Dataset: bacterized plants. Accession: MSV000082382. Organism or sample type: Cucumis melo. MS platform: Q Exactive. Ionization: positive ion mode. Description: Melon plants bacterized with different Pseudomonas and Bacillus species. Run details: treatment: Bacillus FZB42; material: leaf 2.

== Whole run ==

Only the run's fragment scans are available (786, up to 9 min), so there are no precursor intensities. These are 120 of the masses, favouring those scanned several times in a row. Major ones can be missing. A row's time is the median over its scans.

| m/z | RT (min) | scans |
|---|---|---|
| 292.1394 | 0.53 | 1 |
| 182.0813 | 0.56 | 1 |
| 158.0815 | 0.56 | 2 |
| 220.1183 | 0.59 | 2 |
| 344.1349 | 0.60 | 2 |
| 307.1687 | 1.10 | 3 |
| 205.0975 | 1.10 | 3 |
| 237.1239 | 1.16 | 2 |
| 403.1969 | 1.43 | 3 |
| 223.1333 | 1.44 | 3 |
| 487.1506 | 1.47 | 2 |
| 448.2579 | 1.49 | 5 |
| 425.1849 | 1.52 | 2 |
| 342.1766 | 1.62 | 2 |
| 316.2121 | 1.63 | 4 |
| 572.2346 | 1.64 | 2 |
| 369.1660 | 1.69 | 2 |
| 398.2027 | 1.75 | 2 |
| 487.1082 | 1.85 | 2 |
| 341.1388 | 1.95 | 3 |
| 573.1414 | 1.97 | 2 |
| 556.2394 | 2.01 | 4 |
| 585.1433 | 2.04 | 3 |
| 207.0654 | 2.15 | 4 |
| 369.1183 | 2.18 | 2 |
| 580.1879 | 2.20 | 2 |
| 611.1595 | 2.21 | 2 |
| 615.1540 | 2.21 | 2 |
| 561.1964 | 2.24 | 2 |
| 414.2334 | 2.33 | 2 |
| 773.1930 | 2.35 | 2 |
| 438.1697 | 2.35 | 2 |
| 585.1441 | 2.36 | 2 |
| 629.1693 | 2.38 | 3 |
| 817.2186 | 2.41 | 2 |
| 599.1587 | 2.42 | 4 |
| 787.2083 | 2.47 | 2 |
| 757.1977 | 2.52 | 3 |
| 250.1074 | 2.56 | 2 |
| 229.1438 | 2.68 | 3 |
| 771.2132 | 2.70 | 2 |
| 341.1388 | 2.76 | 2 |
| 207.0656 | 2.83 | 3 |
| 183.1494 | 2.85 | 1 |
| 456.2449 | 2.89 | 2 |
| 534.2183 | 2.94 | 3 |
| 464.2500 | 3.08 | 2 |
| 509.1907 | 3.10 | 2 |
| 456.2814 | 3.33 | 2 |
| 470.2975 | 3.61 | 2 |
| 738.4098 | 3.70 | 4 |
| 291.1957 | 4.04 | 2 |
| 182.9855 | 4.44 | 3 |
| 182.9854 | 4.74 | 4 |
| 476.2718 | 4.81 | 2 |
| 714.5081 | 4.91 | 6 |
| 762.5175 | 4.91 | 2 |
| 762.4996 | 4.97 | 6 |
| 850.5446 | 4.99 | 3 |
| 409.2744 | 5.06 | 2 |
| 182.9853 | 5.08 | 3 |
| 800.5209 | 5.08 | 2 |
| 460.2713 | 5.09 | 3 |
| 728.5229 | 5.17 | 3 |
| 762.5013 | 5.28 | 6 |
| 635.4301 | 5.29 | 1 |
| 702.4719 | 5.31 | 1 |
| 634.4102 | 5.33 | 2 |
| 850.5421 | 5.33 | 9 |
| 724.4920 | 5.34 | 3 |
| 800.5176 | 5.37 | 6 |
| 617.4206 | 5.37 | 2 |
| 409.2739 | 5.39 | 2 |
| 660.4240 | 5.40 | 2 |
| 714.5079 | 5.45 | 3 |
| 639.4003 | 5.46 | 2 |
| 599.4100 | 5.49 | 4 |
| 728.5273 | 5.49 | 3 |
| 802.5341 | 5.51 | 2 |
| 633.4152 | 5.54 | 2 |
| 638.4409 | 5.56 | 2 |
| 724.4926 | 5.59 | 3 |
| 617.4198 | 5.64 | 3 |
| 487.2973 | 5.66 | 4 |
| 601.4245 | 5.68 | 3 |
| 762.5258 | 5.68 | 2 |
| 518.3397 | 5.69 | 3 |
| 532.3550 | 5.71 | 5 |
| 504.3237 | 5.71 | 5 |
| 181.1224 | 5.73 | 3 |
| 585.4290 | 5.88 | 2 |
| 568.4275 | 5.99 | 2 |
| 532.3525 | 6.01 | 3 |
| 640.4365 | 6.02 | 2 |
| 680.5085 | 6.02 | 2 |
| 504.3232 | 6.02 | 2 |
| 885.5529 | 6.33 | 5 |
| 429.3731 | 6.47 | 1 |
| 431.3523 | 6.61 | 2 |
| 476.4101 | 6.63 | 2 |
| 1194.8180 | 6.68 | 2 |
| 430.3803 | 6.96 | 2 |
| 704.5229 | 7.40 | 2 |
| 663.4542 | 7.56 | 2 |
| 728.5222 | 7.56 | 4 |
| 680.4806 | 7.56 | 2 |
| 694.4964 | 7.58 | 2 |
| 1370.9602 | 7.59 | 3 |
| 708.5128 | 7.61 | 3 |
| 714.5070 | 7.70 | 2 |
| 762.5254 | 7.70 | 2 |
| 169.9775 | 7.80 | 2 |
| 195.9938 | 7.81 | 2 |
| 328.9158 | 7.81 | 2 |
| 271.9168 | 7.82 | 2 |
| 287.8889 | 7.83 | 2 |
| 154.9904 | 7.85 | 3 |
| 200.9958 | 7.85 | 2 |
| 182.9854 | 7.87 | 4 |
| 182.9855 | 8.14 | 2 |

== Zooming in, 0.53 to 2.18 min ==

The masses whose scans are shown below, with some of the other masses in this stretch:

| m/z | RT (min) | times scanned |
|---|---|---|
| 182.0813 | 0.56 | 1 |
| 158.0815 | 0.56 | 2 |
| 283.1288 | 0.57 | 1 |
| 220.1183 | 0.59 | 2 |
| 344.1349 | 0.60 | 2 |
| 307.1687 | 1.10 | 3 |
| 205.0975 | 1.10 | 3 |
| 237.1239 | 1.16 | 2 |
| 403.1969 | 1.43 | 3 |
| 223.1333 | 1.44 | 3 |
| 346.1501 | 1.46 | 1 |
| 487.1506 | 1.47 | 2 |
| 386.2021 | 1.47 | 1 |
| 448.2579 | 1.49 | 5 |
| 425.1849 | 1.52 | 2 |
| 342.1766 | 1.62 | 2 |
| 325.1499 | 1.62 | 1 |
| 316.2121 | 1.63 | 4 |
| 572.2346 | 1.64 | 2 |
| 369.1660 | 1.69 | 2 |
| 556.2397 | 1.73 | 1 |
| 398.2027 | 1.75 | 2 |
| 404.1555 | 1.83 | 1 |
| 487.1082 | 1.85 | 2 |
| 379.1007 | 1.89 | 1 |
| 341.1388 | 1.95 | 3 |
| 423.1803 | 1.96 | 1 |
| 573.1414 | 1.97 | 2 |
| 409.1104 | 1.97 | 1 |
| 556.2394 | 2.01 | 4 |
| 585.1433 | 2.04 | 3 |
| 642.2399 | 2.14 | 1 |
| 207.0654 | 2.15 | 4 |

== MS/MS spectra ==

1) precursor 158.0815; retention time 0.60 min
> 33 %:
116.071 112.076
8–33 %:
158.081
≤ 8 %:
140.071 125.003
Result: C7H11NO3, seen as [M+H]+; assigned to N-acetylproline, CC(=O)N1CCCC1C(=O)O. Estimated probability 0.92. Likely class: Carboxylic acids and derivatives.
Candidates for C7H11NO3 [M+H]+, with the chance of each:
- N-acetylproline, CC(=O)N1CCCC1C(=O)O, p=92%
- other, p=8%
Peaks:
- 158.081: C7H12NO3+ (precursor)
- 140.071: C7H10NO2+ (H2O lost)
- 116.071: C5H10NO2+ (C2H2O lost)
- 112.076: C6H10NO+ (CH2O2 lost)

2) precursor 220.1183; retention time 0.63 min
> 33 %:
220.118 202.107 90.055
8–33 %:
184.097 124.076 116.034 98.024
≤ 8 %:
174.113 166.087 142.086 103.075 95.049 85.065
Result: [M+H]+, C9H17NO5, CC(C)(CO)C(O)C(=O)NCCC(=O)O, pantothenic acid [level 2].
Peaks:
- 220.118: C9H18NO5+ (precursor)
- 202.107: C9H16NO4+ (H2O lost)
- 184.097: C9H14NO3+ (2 H2O lost)
- 174.113: C8H16NO3+ (CH2O2 lost)
- 166.087: C9H12NO2+ (3 H2O lost)
- 142.086: C7H12NO2+ (C2H6O3 lost)
- 124.076: C7H10NO+
- 116.034: C4H6NO3+ (*C(=O)NCCC(=O)O)
- 103.075: C5H11O2+ (*C(O)C(C)(C)CO)
- 98.024: C4H4NO2+
- 95.049: C6H7O+
- 90.055: C3H8NO2+
- 85.065: C5H9O+

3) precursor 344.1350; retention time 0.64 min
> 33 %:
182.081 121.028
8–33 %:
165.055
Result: Likely formula C15H21NO8 ([M+H]+, ion C15H22NO8+). Estimated probability 0.98.
Candidates for C15H21NO8 [M+H]+, with the chance of each:
- O=C(NCCO)c1ccccc1OC1OC(CO)C(O)C(O)C1O (in silico), p=11%
- other, p=89%
Peaks:
- 182.081: C9H12NO3+
- 165.055: C9H9O3+
- 121.028: C7H5O2+

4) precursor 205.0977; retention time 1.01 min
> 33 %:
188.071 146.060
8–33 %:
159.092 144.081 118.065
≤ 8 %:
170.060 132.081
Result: [M+H]+ of Tryptophan (C11H12N2O2); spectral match. OC(=O)C(N)Cc1c[nH]c2ccccc12 Alternative with the same formula: O=C(O)CNCc1c[nH]c2ccccc12.
Peaks:
- 188.071: C11H10NO2+ (NH3 lost)
- 170.060: C11H8NO+ (H2O + NH3 lost)
- 159.092: C10H11N2+ (CH2O2 lost)
- 146.060: C9H8NO+ (C2H5NO lost)
- 144.081: C10H10N+ (CH3NO2 lost)
- 132.081: C9H10N+ (C2H3NO2 lost)
- 118.065: C8H8N+ (C3H5NO2 lost)

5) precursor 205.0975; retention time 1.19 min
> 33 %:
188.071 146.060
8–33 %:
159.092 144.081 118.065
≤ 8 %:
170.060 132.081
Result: [M+H]+, C11H12N2O2, NC(Cc1c[nH]c2ccccc12)C(=O)O, Tryptophan [level 2] The isomer O=C(O)CNCc1c[nH]c2ccccc12 fits about as well.
Peaks:
- 188.071: C11H10NO2+ (NH3 lost)
- 170.060: C11H8NO+ (H2O + NH3 lost)
- 159.092: C10H11N2+ (CH2O2 lost)
- 146.060: C9H8NO+ (C2H5NO lost)
- 144.081: C10H10N+ (CH3NO2 lost)
- 132.081: C9H10N+ (C2H3NO2 lost)
- 118.065: C8H8N+ (C3H5NO2 lost)

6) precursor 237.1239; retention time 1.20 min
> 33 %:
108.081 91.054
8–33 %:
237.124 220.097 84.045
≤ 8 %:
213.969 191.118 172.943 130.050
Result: Likely formula C12H16N2O3 ([M+H]+, ion C12H17N2O3+). Estimated probability 0.99.
Candidates for C12H16N2O3 [M+H]+, with the chance of each:
- 2-amino-5-(benzylamino)-5-oxopentanoic acid, NC(CCC(=O)NCc1ccccc1)C(=O)O (in silico), p=22%
- other, p=78%
Peaks:
- 237.124: C12H17N2O3+ (precursor)
- 220.097: C12H14NO3+ (NH3 lost)
- 191.118: C11H15N2O+ (CH2O2 lost)
- 130.050: C5H8NO3+
- 108.081: C7H10N+
- 91.054: C7H7+
- 84.045: C4H6NO+

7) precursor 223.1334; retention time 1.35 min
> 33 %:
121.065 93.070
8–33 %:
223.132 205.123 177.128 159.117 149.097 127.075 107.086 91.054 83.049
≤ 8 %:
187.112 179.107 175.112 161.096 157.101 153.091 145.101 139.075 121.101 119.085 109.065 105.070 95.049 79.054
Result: Level 3: related to the [M+H-H2O]+ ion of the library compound, CC(=O)CCCCC(=O)CCCCC(=O)O, with +C (+12.0000 Da). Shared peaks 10, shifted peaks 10. That gives C13H19O3+. The formula is firmer than the structure.
Peaks:
- 223.132: C13H19O3+ (precursor)
- 205.123: C13H17O2+ (H2O lost)
- 187.112: C13H15O+ (2 H2O lost)
- 177.128: C12H17O+ (CH2O2 lost)
- 175.112: C12H15O+ (CH4O2 lost)
- 159.117: C12H15+ (CH2O2 + H2O lost)
- 157.101: C12H13+
- 153.091: C9H13O2+ (C4H6O lost)
- 145.101: C11H13+ (C2H6O3 lost)
- 139.075: C8H11O2+ (C5H8O lost)
- 127.075: C7H11O2+ (C6H8O lost)
- 121.101: C9H13+
- 121.065: C8H9O+
- 119.085: C9H11+
- 109.065: C7H9O+
- 107.086: C8H11+
- 105.070: C8H9+
- 95.049: C6H7O+
- 93.070: C7H9+
- 91.054: C7H7+
- 83.049: C5H7O+
- 79.054: C6H7+

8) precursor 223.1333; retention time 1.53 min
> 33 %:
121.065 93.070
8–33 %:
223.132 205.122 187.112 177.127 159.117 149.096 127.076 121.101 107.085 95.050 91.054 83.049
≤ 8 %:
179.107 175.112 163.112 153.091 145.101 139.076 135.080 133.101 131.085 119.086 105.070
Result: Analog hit: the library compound | CC(=O)CCCCC(=O)CCCCC(=O)O | [M+H-H2O]+ | delta +12.0000 | +C. (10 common, 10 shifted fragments) That gives C13H19O3+. The link is tentative.
Peaks:
- 223.132: C13H19O3+ (precursor)
- 205.122: C13H17O2+ (H2O lost)
- 187.112: C13H15O+ (2 H2O lost)
- 177.127: C12H17O+ (CH2O2 lost)
- 175.112: C12H15O+ (CH4O2 lost)
- 163.112: C11H15O+ (C2H4O2 lost)
- 159.117: C12H15+ (CH2O2 + H2O lost)
- 153.091: C9H13O2+ (C4H6O lost)
- 145.101: C11H13+ (C2H6O3 lost)
- 139.076: C8H11O2+ (C5H8O lost)
- 135.080: C9H11O+ (C4H8O2 lost)
- 133.101: C10H13+ (C3H6O3 lost)
- 131.085: C10H11+ (C3H8O3 lost)
- 127.076: C7H11O2+ (C6H8O lost)
- 121.101: C9H13+
- 121.065: C8H9O+
- 119.086: C9H11+
- 107.085: C8H11+
- 105.070: C8H9+
- 95.050: C6H7O+
- 93.070: C7H9+
- 91.054: C7H7+
- 83.049: C5H7O+

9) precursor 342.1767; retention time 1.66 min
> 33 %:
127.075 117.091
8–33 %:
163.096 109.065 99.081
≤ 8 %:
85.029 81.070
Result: Likely formula C13H24O9 ([M+NH4]+, ion C13H28NO9+). Estimated probability 0.99.
Peaks:
- 163.096: C7H15O4+
- 127.075: C7H11O2+
- 117.091: C6H13O2+
- 109.065: C7H9O+
- 99.081: C6H11O+
- 85.029: C4H5O2+
- 81.070: C6H9+

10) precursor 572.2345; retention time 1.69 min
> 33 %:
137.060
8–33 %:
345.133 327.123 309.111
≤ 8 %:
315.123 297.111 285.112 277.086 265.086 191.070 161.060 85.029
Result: Likely formula C26H34O13 ([M+NH4]+, ion C26H38NO13+). Estimated probability 1.00.
Candidates for C26H34O13 [M+NH4]+, with the chance of each:
- COc1cc(C2OCC(O)(Cc3ccc(OC4OC(CO)C(O)C(O)C4O)c(OC)c3)C2(O)CO)ccc1O, p=6%
- COc1cc(CC2(O)COC(c3ccc(OC4OC(CO)C(O)C(O)C4O)c(OC)c3)C2(O)CO)ccc1O, p=4%
- other, p=90%
Peaks:
- 345.133: C19H21O6+
- 315.123: C18H19O5+
- 297.111: C18H17O4+
- 285.112: C17H17O4+
- 265.086: C17H13O3+
- 191.070: C11H11O3+
- 137.060: C8H9O2+
- 85.029: C4H5O2+

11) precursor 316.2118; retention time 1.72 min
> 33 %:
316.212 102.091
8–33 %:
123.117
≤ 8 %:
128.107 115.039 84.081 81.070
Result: Likely formula C16H29NO5 ([M+H]+, ion C16H30NO5+). Estimated probability 0.91. Likely class: Fatty Acyls.
Candidates for C16H29NO5 [M+H]+, with the chance of each:
- COC(=O)CCC(=O)OCCN1C(C)(C)CC(O)CC1(C)C, p=11%
- CC1(C)CC(OC(=O)CCCC(=O)O)CC(C)(C)N1CCO (in silico), p=3%
- COC(=O)CCC(=O)OC1CC(C)(C)N(CCO)C(C)(C)C1 (in silico), p=3%
- other, p=83%
Peaks:
- 316.212: C16H30NO5+ (precursor)
- 128.107: C7H14NO+
- 123.117: C9H15+
- 115.039: C5H7O3+
- 102.091: C5H12NO+
- 84.081: C5H10N+
- 81.070: C6H9+

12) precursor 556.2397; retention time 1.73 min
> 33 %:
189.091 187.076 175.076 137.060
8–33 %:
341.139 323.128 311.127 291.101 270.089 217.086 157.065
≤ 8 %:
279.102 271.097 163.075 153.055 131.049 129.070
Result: Level 2: C26H34O12 | [M+NH4]+ | COc1cc(C(O)C2COC(c3ccc(OC4OC(CO)C(O)C(O)C4O)c(OC)c3)C2CO)ccc1O Regioisomers cannot be ruled out by MS2.
Peaks:
- 291.101: C19H15O3+
- 279.102: C18H15O3+
- 271.097: C16H15O4+
- 217.086: C13H13O3+
- 189.091: C12H13O2+
- 187.076: C12H11O2+
- 175.076: C11H11O2+
- 163.075: C10H11O2+
- 157.065: C11H9O+
- 153.055: C8H9O3+
- 137.060: C8H9O2+

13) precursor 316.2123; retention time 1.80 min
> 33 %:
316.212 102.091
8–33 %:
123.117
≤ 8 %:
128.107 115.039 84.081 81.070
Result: Likely formula C16H29NO5 ([M+H]+, ion C16H30NO5+). Estimated probability 0.91.
Candidates for C16H29NO5 [M+H]+, with the chance of each:
- COC(=O)CCC(=O)OCCN1C(C)(C)CC(O)CC1(C)C, p=11%
- CC1(C)CC(OC(=O)CCCC(=O)O)CC(C)(C)N1CCO (in silico), p=3%
- COC(=O)CCC(=O)OC1CC(C)(C)N(CCO)C(C)(C)C1 (in silico), p=3%
- other, p=83%
Peaks:
- 316.212: C16H30NO5+ (precursor)
- 123.117: C9H15+
- 115.039: C5H7O3+
- 102.091: C5H12NO+
- 84.081: C5H10N+
- 81.070: C6H9+

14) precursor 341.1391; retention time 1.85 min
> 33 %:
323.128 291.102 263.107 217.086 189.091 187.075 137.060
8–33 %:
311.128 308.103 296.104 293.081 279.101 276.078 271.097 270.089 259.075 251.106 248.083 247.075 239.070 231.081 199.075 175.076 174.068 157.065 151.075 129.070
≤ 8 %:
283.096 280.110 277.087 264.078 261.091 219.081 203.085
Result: Ion formula C20H21O5+; adduct and structure open. Estimated probability 1.00.
Peaks:
- 323.128: C20H19O4+ (H2O lost)
- 311.128: C19H19O4+ (CH2O lost)
- 308.103: C19H16O4+•
- 296.104: C18H16O4+•
- 293.081: C18H13O4+
- 291.102: C19H15O3+
- 283.096: C17H15O4+ (C3H6O lost)
- 279.101: C18H15O3+ (C2H6O2 lost)
- 277.087: C18H13O3+
- 276.078: C18H12O3+•
- 271.097: C16H15O4+ (C4H6O lost)
- 270.089: C16H14O4+•
- 263.107: C18H15O2+ (C2H6O3 lost)
- 261.091: C18H13O2+
- 259.075: C18H11O2+
- 251.106: C17H15O2+ (C3H6O3 lost)
- 248.083: C17H12O2+•
- 247.075: C17H11O2+
- 239.070: C15H11O3+
- 231.081: C17H11O+
- 219.081: C16H11O+
- 217.086: C13H13O3+
- 203.085: C16H11+
- 199.075: C13H11O2+
- 189.091: C12H13O2+
- 187.075: C12H11O2+
- 175.076: C11H11O2+
- 174.068: C11H10O2+•
- 157.065: C11H9O+
- 151.075: C9H11O2+
- 137.060: C8H9O2+
- 129.070: C10H9+

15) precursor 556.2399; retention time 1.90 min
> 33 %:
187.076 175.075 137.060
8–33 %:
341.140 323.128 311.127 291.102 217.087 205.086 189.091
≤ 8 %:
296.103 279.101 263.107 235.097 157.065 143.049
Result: C26H34O12, [M+NH4]+, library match (level 2). SMILES COc1cc(C(O)C2COC(c3ccc(OC4OC(CO)C(O)C(O)C4O)c(OC)c3)C2CO)ccc1O Stereochemistry is not determined.
Peaks:
- 291.102: C19H15O3+
- 279.101: C18H15O3+
- 217.087: C13H13O3+
- 205.086: C12H13O3+
- 189.091: C12H13O2+
- 187.076: C12H11O2+
- 175.075: C11H11O2+
- 157.065: C11H9O+
- 137.060: C8H9O2+

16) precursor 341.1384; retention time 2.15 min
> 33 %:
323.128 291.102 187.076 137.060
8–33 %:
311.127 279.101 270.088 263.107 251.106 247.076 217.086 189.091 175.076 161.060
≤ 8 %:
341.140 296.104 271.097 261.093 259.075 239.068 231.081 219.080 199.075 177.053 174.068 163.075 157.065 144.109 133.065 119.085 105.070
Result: Ion formula C20H21O5+; adduct and structure open. Estimated probability 1.00.
Peaks:
- 341.140: C20H21O5+ (precursor)
- 323.128: C20H19O4+ (H2O lost)
- 311.127: C19H19O4+ (CH2O lost)
- 291.102: C19H15O3+
- 279.101: C18H15O3+ (C2H6O2 lost)
- 271.097: C16H15O4+ (C4H6O lost)
- 263.107: C18H15O2+ (C2H6O3 lost)
- 259.075: C18H11O2+
- 251.106: C17H15O2+ (C3H6O3 lost)
- 247.076: C17H11O2+
- 231.081: C17H11O+
- 219.080: C16H11O+
- 217.086: C13H13O3+
- 199.075: C13H11O2+
- 189.091: C12H13O2+
- 187.076: C12H11O2+
- 175.076: C11H11O2+
- 163.075: C10H11O2+
- 161.060: C10H9O2+
- 157.065: C11H9O+
- 137.060: C8H9O2+
- 133.065: C9H9O+
- 105.070: C8H9+

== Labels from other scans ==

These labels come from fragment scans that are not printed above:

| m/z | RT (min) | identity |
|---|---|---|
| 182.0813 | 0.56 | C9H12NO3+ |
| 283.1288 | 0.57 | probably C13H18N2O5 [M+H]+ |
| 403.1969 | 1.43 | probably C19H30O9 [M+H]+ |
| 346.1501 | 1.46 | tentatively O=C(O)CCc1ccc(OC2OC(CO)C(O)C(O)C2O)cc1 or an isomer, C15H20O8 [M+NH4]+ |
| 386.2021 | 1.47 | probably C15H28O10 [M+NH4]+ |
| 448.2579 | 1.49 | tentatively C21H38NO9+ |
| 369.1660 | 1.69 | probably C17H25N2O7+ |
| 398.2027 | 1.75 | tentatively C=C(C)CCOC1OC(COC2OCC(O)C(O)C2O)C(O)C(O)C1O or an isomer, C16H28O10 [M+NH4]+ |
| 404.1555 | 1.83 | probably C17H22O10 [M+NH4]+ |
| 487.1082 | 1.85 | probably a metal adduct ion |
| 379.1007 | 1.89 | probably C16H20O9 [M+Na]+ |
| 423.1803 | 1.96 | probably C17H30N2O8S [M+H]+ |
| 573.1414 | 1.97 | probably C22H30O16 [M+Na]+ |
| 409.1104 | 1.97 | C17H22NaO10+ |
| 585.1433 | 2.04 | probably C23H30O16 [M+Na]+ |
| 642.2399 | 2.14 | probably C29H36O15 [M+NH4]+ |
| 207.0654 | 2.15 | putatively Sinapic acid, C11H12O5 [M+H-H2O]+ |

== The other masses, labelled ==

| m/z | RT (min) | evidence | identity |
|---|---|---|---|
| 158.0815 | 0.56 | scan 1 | N-acetylproline, C7H11NO3 [M+H]+ |
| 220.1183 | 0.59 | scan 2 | putatively pantothenic acid, C9H17NO5 [M+H]+ |
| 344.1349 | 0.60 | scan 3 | probably C15H21NO8 [M+H]+ |
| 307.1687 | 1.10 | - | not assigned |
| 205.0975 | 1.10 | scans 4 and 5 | putatively Tryptophan or an isomer, C11H12N2O2 [M+H]+ |
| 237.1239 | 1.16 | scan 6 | probably C12H16N2O3 [M+H]+ |
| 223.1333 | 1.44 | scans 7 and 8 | C13H19O3+ |
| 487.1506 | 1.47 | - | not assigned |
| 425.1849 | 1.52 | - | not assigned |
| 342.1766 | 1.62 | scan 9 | probably C13H24O9 [M+NH4]+ |
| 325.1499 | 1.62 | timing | probably [M+H]+ of the molecule that gives 342.1766 (C13H24O9) |
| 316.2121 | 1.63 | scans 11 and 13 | probably C16H29NO5 [M+H]+ |
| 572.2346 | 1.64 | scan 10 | probably C26H34O13 [M+NH4]+ |
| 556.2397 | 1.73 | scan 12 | putatively COc1cc(C(O)C2COC(c3ccc(OC4OC(CO)C(O)C(O)C4O)c(OC)c3)C2CO)ccc1O or an isomer, C26H34O12 [M+NH4]+ |
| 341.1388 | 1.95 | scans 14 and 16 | C20H21O5+ |
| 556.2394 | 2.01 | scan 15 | putatively COc1cc(C(O)C2COC(c3ccc(OC4OC(CO)C(O)C(O)C4O)c(OC)c3)C2CO)ccc1O or an isomer, C26H34O12 [M+NH4]+ |

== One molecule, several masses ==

- At 1.62 min, 2 masses probably come from one molecule, C13H24O9: 342.1766 [M+NH4]+ and 325.1499 [M+H]+.